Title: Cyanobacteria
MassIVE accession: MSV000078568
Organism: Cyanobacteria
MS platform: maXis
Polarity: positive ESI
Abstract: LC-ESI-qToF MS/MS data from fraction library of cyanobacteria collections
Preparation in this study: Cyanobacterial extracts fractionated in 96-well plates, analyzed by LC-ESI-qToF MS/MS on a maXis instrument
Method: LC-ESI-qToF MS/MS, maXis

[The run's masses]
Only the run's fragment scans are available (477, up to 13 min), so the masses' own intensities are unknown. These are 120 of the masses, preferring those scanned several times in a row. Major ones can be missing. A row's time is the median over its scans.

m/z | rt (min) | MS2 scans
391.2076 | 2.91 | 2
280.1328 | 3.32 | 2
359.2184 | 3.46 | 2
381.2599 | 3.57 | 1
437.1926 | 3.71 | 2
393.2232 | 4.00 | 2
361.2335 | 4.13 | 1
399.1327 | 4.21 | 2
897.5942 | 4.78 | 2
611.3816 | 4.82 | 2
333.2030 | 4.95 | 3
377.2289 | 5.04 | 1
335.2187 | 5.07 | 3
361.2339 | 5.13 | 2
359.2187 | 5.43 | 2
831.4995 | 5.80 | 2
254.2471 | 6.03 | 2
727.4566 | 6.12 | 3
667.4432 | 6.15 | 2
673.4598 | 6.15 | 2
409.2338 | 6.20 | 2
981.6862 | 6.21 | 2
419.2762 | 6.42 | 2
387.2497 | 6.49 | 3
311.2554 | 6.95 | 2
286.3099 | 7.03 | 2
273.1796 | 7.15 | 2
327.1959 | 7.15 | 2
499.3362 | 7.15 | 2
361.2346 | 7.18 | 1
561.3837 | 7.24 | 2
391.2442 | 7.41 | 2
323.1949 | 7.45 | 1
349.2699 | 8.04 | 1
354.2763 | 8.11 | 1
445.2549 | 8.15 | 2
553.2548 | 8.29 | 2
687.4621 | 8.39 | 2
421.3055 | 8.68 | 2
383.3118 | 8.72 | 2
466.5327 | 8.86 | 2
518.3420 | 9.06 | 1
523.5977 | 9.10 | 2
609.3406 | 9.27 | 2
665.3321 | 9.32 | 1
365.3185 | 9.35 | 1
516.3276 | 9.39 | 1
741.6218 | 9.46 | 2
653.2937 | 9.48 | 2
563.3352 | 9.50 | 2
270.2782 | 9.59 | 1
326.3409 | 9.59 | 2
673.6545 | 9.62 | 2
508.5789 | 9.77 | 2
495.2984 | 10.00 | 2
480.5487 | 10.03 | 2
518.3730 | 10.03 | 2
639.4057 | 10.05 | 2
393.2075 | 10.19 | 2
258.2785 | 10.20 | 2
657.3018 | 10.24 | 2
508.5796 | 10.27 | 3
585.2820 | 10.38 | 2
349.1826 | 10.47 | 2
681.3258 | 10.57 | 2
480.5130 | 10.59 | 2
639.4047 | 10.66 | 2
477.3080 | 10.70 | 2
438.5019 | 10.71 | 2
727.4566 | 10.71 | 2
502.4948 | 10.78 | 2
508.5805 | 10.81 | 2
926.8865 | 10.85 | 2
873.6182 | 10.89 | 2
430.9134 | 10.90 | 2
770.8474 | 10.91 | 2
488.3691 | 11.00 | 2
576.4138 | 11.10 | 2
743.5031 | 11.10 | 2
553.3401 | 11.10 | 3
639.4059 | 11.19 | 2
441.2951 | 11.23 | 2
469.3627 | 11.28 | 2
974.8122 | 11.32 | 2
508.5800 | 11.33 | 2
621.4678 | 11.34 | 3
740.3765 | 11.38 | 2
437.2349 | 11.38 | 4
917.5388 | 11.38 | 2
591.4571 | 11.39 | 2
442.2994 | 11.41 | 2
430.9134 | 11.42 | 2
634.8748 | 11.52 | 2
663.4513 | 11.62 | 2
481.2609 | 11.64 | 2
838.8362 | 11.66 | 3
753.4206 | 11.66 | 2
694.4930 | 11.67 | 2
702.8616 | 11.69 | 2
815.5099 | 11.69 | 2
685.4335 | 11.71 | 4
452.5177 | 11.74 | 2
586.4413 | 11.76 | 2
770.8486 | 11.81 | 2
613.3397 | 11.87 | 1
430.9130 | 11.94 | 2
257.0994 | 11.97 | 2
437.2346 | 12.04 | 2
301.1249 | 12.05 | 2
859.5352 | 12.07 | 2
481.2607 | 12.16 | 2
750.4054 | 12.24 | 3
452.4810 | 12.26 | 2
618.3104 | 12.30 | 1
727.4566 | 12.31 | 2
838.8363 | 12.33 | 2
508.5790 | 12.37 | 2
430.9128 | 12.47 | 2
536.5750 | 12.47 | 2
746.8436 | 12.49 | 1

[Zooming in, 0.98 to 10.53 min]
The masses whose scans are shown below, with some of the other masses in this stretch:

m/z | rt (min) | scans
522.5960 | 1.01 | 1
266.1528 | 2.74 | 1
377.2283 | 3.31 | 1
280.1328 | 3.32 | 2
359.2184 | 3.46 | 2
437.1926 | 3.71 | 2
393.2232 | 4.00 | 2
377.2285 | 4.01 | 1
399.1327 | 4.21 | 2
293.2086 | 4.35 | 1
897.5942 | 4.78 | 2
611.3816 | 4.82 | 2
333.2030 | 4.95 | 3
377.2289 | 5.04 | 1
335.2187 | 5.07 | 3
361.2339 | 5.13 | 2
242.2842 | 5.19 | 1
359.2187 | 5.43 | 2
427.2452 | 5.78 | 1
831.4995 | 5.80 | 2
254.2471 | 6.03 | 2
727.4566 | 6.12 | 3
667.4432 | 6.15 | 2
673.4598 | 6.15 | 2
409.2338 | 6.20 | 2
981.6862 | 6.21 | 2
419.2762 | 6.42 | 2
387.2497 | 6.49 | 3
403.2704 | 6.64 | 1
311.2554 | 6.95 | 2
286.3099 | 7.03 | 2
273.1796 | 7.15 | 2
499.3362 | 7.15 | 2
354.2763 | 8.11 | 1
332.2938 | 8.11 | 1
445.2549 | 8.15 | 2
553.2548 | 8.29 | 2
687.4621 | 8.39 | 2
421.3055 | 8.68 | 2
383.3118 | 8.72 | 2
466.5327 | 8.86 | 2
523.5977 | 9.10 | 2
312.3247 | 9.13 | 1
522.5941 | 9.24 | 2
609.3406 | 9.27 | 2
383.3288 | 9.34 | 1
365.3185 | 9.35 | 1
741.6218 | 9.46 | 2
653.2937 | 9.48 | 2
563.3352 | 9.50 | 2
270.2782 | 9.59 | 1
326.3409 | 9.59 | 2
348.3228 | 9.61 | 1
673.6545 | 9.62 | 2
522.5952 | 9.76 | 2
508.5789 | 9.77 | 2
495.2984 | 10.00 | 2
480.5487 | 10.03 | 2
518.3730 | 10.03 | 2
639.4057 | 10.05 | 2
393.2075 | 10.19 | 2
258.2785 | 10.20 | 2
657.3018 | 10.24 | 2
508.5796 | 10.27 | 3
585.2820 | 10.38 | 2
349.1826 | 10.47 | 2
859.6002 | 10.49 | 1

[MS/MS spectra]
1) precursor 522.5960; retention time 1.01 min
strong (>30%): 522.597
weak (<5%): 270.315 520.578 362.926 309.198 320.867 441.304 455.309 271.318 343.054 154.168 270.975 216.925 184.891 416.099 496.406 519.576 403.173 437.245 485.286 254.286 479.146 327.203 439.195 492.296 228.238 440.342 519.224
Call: Best ion formula, uncertain: C36H76N+.

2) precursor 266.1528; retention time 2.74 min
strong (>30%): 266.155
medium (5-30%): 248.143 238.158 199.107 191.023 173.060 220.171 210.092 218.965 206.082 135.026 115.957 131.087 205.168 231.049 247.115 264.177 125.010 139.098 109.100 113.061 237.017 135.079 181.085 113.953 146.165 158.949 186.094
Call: Best ion formula, uncertain: C18H20NO+. A better scan would help confirm this.

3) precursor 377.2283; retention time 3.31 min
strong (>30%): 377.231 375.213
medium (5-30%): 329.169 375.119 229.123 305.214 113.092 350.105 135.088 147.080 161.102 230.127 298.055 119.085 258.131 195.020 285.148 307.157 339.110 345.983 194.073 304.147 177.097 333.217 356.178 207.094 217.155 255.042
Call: Best ion formula, uncertain: C20H34NaO5+. Another ion of the same compound would help confirm this.

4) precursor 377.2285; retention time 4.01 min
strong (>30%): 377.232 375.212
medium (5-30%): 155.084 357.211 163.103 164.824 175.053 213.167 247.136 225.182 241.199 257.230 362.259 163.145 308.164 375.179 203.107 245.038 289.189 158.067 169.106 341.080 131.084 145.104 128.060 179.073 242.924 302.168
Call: Best ion formula, uncertain: C20H34NaO5+. A better scan would help confirm this.

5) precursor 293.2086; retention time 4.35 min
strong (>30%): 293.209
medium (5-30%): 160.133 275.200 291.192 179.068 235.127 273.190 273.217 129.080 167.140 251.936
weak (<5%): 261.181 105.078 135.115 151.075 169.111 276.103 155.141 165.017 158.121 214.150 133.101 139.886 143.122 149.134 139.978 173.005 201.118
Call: Best ion formula, uncertain: C16H30NaO3+. Another ion of the same compound would help confirm this.

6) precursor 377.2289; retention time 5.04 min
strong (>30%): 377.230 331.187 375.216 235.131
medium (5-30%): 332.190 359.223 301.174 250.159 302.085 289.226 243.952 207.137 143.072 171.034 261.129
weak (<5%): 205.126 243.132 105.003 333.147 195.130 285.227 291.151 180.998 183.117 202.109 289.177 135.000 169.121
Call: Best ion formula, uncertain: C22H33O5+. A better scan would help confirm this.

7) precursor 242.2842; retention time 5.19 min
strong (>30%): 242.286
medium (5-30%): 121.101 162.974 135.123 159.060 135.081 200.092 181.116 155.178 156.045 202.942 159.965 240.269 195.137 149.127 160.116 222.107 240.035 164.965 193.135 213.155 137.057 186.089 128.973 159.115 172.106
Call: Best ion formula, uncertain: C16H36N+.

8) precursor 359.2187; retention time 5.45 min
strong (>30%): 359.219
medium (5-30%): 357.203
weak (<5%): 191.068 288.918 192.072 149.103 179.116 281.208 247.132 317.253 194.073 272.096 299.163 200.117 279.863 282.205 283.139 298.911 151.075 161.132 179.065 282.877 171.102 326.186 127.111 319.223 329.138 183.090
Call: Best ion formula, uncertain: C20H32NaO4+.

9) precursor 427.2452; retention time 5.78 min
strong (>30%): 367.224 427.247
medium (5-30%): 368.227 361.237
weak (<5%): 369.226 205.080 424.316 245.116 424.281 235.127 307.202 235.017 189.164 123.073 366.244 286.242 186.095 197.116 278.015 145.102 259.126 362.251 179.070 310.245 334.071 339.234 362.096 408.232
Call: Ion C24H36NaO5+, likely [M+Na]+ of C24H36O5; structure open.
Fragment ions:
367.224 C22H32NaO3+ loss of C2H4O2
427.247 precursor

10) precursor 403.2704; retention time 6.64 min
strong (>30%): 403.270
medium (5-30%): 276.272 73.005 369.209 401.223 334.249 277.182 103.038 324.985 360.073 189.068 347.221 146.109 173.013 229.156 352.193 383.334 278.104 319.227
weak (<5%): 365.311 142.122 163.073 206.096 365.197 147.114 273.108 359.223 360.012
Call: Best ion formula, uncertain: C25H36N2NaO+. Another ion of the same compound would help confirm this.

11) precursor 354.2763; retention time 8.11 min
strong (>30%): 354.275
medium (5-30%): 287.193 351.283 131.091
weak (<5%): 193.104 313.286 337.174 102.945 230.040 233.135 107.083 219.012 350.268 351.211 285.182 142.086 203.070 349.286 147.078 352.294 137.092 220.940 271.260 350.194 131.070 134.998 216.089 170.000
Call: Composition C22H37NNaO+; not identified further. Another ion of the same compound would help confirm this.

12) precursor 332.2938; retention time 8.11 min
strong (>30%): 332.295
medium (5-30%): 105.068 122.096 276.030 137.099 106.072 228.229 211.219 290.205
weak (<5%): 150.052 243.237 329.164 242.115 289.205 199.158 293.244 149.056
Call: [M+H]+ of C22H37NO; a weak lead is phenylethylamide 331, CCCCCCCCCCCCCC(=O)NCCc1ccccc1 or something close to it.

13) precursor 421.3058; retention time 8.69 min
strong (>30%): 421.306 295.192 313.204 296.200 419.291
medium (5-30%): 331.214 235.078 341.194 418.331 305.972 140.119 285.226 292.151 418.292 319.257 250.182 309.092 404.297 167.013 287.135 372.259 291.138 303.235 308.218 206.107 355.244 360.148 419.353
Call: Best ion formula, uncertain: C27H42NaO2+. Another ion of the same compound would help confirm this. Much of the strong signal is not assigned to this ion.

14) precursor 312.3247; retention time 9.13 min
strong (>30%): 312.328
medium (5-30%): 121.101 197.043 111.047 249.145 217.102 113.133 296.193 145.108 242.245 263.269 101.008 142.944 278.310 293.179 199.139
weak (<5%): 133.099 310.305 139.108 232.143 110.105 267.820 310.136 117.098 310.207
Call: Best ion formula, uncertain: C20H42NO+. A better scan would help confirm this.

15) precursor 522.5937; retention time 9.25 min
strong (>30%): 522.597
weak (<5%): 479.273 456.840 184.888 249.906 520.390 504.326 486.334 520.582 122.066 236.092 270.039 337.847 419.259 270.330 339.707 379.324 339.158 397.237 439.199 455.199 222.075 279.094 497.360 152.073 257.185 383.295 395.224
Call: Best ion formula, uncertain: C36H76N+. A better scan would help confirm this.

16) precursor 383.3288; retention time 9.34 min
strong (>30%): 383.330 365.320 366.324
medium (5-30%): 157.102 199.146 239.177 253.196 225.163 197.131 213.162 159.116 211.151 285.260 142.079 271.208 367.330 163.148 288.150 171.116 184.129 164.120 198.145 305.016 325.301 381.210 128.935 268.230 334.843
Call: Best ion formula, uncertain: C27H43O+.
Fragment ions:
157.102 C12H13+
159.116 C12H15+
163.148 C12H19+
171.116 C13H15+
197.131 C15H17+ loss of C12H26O
199.146 C15H19+ loss of C12H24O
213.162 C16H21+ loss of C11H22O
225.163 C17H21+ loss of C10H22O
239.177 C18H23+ loss of C9H20O
253.196 C19H25+ loss of C8H18O
271.208 C19H27O+ loss of C8H16
285.260 C21H33+ loss of C6H10O
365.320 C27H41+ loss of H2O
383.330 precursor
Structure candidates for C27H42O [M+H]+, most likely first:
7-dehydrodesmosterol, CC(C)=CCCC(C)C1CCC2C3=CC=C4CC(O)CCC4(C)C3CCC21C, p=0.24
CC(C)CCCC(C)C1CCC2C3=CC=C4CC(O)C=CC4(C)C3CCC21C, p=0.15
CC(C)CCCC(C)C1CCC2C3=CC=C4CC(O)CCC4(C)C3=CCC21C, p=0.05
something else, p=0.56

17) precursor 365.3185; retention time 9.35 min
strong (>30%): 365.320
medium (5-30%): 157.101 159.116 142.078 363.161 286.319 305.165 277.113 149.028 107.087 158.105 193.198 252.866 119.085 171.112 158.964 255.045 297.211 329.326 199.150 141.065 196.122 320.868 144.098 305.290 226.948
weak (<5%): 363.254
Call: Best ion formula, uncertain: C27H41+. Another ion of the same compound would help confirm this.

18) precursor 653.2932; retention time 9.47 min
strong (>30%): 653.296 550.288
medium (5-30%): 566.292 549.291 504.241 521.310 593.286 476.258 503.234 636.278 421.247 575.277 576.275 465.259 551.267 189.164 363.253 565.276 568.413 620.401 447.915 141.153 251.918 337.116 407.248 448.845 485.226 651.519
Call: Best ion formula, uncertain: C37H41N4O7+. A better scan would help confirm this.
Fragment ions:
189.164 C14H21+
551.267 C33H35N4O4+ loss of C4H6O3
575.277 C33H39N2O7+ loss of C4H2N2
653.296 precursor

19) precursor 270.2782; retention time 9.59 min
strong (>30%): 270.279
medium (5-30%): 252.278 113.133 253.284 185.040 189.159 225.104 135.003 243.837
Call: Best ion formula, uncertain: C17H36NO+. A better scan would help confirm this.

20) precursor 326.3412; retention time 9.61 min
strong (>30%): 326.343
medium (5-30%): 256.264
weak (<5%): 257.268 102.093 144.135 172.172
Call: Ion C21H44NO+, likely [M+H]+ of C21H43NO; structure open.
Fragment ions:
102.093 C5H12NO+
256.264 C16H34NO+ loss of C5H10
326.343 precursor
Structure candidates for C21H43NO [M+H]+, most likely first:
amylamine-C16:0, CCCCCCCCCCCCCCCC(=O)NCCCCC, p=0.16
N-(3-methylbutyl)hexadecanamide, CCCCCCCCCCCCCCCC(=O)NCCC(C)C, p=0.10
CCCCCCCCCCCCCCCC(=O)NCC(C)CC (in silico), p=0.06
something else, p=0.68

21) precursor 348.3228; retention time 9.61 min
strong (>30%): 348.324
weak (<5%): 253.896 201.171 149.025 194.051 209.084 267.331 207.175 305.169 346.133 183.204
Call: Elutes with scan 20, and the two masses fit one molecule, C21H43NO, as [M+H]+ there and [M+Na]+ here. The ion is then C21H43NNaO+.

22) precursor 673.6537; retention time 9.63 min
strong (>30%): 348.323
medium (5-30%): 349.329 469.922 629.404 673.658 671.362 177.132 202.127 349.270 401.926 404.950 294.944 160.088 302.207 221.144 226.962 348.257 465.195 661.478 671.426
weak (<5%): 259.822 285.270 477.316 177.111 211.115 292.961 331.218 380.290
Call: Appears at about the same time as scan 20, and the two masses fit one molecule, C21H43NO, as [M+H]+ there and [2M+Na]+ here. [2M+Na]+ of C21H43NO; a weak lead is N-hexylpentadecanamide, CCCCCCCCCCCCCCC(=O)NCCCCCC or something close to it. Class: Fatty Acyls. Another ion of the same compound would help confirm this.

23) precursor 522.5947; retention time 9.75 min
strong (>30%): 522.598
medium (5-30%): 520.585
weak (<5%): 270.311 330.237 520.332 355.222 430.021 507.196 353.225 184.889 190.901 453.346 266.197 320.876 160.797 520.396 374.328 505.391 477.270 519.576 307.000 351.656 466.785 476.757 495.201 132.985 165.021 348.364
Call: Best ion formula, uncertain: C36H76N+. A better scan would help confirm this.

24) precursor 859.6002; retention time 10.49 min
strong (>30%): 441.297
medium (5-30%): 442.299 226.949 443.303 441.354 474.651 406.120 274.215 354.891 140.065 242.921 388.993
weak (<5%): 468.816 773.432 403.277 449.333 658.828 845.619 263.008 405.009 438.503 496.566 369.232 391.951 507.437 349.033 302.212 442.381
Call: Composition C52H84NaO8+; not identified further. A better scan would help confirm this.
Fragment ions:
403.277 C23H40NaO4+

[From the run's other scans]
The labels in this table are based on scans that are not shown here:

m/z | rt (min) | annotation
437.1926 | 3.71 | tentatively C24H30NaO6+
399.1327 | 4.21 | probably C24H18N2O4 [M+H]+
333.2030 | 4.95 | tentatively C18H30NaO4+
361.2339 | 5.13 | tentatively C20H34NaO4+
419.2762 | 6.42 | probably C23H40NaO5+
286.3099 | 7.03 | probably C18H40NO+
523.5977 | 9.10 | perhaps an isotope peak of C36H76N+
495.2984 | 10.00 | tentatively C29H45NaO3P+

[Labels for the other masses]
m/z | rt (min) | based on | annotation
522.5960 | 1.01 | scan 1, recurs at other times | tentatively C36H76N+ (perhaps background, or a peak's tail)
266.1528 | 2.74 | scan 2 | tentatively C18H20NO+
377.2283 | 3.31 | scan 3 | tentatively C20H34NaO5+
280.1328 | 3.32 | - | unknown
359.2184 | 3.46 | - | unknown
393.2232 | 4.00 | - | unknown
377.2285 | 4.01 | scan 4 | tentatively C20H34NaO5+
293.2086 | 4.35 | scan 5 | tentatively C16H30NaO3+
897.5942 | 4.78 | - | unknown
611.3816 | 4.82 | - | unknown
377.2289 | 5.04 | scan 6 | tentatively C22H33O5+
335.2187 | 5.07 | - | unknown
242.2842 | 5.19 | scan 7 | tentatively C16H36N+
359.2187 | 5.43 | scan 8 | tentatively C20H32NaO4+
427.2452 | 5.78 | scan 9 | probably C24H36O5 [M+Na]+
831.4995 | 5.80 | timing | probably [2M+Na]+ of the molecule that gives 427.2452 (C24H36O5)
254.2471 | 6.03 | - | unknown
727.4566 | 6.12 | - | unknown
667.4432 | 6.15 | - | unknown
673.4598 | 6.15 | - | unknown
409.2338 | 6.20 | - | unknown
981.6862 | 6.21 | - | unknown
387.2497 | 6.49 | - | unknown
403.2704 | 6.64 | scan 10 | tentatively C25H36N2NaO+
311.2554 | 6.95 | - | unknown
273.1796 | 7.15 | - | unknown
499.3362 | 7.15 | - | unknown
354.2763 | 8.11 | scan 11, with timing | probably [M+Na]+ of the molecule that gives 332.2938 (tentatively phenylethylamide 331 or an isomer)
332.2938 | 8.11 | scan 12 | tentatively phenylethylamide 331 or an isomer, C22H37NO [M+H]+
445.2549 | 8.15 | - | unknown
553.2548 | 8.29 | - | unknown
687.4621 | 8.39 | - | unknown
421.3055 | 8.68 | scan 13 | tentatively C27H42NaO2+ (the spectrum may be mixed)
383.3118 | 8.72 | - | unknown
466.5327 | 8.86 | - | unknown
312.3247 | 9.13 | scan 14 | tentatively C20H42NO+
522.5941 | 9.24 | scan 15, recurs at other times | tentatively C36H76N+ (perhaps background, or a peak's tail)
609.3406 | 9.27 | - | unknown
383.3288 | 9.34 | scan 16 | tentatively C27H43O+
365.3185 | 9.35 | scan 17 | tentatively C27H41+
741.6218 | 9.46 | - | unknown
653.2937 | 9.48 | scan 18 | tentatively C37H41N4O7+
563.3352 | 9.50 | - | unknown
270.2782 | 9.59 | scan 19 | tentatively C17H36NO+
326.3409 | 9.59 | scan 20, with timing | probably [M+H]+ of the molecule that gives 673.6545 (tentatively N-hexylpentadecanamide or an isomer)
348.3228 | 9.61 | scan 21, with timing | probably [M+Na]+ of the molecule that gives 673.6545 (tentatively N-hexylpentadecanamide or an isomer)
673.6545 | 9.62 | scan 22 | tentatively N-hexylpentadecanamide or an isomer, C21H43NO [2M+Na]+
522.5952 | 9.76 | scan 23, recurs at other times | tentatively C36H76N+ (perhaps background, or a peak's tail)
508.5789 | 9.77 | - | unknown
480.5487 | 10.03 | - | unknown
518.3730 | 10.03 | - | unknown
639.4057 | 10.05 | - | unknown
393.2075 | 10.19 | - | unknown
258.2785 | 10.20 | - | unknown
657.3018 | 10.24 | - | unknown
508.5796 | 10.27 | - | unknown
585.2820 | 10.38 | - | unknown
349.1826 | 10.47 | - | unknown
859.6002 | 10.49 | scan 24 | probably C52H84NaO8+

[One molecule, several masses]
- At 5.78 min, 2 masses probably come from one molecule, C24H36O5: 427.2452 [M+Na]+ and 831.4995 [2M+Na]+.
- At 8.11 min, 2 masses probably come from one molecule, tentatively phenylethylamide 331 or an isomer (C22H37NO): 332.2938 [M+H]+ and 354.2763 [M+Na]+.
- At 9.62 min, 3 masses probably come from one molecule, tentatively N-hexylpentadecanamide or an isomer (C21H43NO): 673.6545 [2M+Na]+, 326.3409 [M+H]+ and 348.3228 [M+Na]+.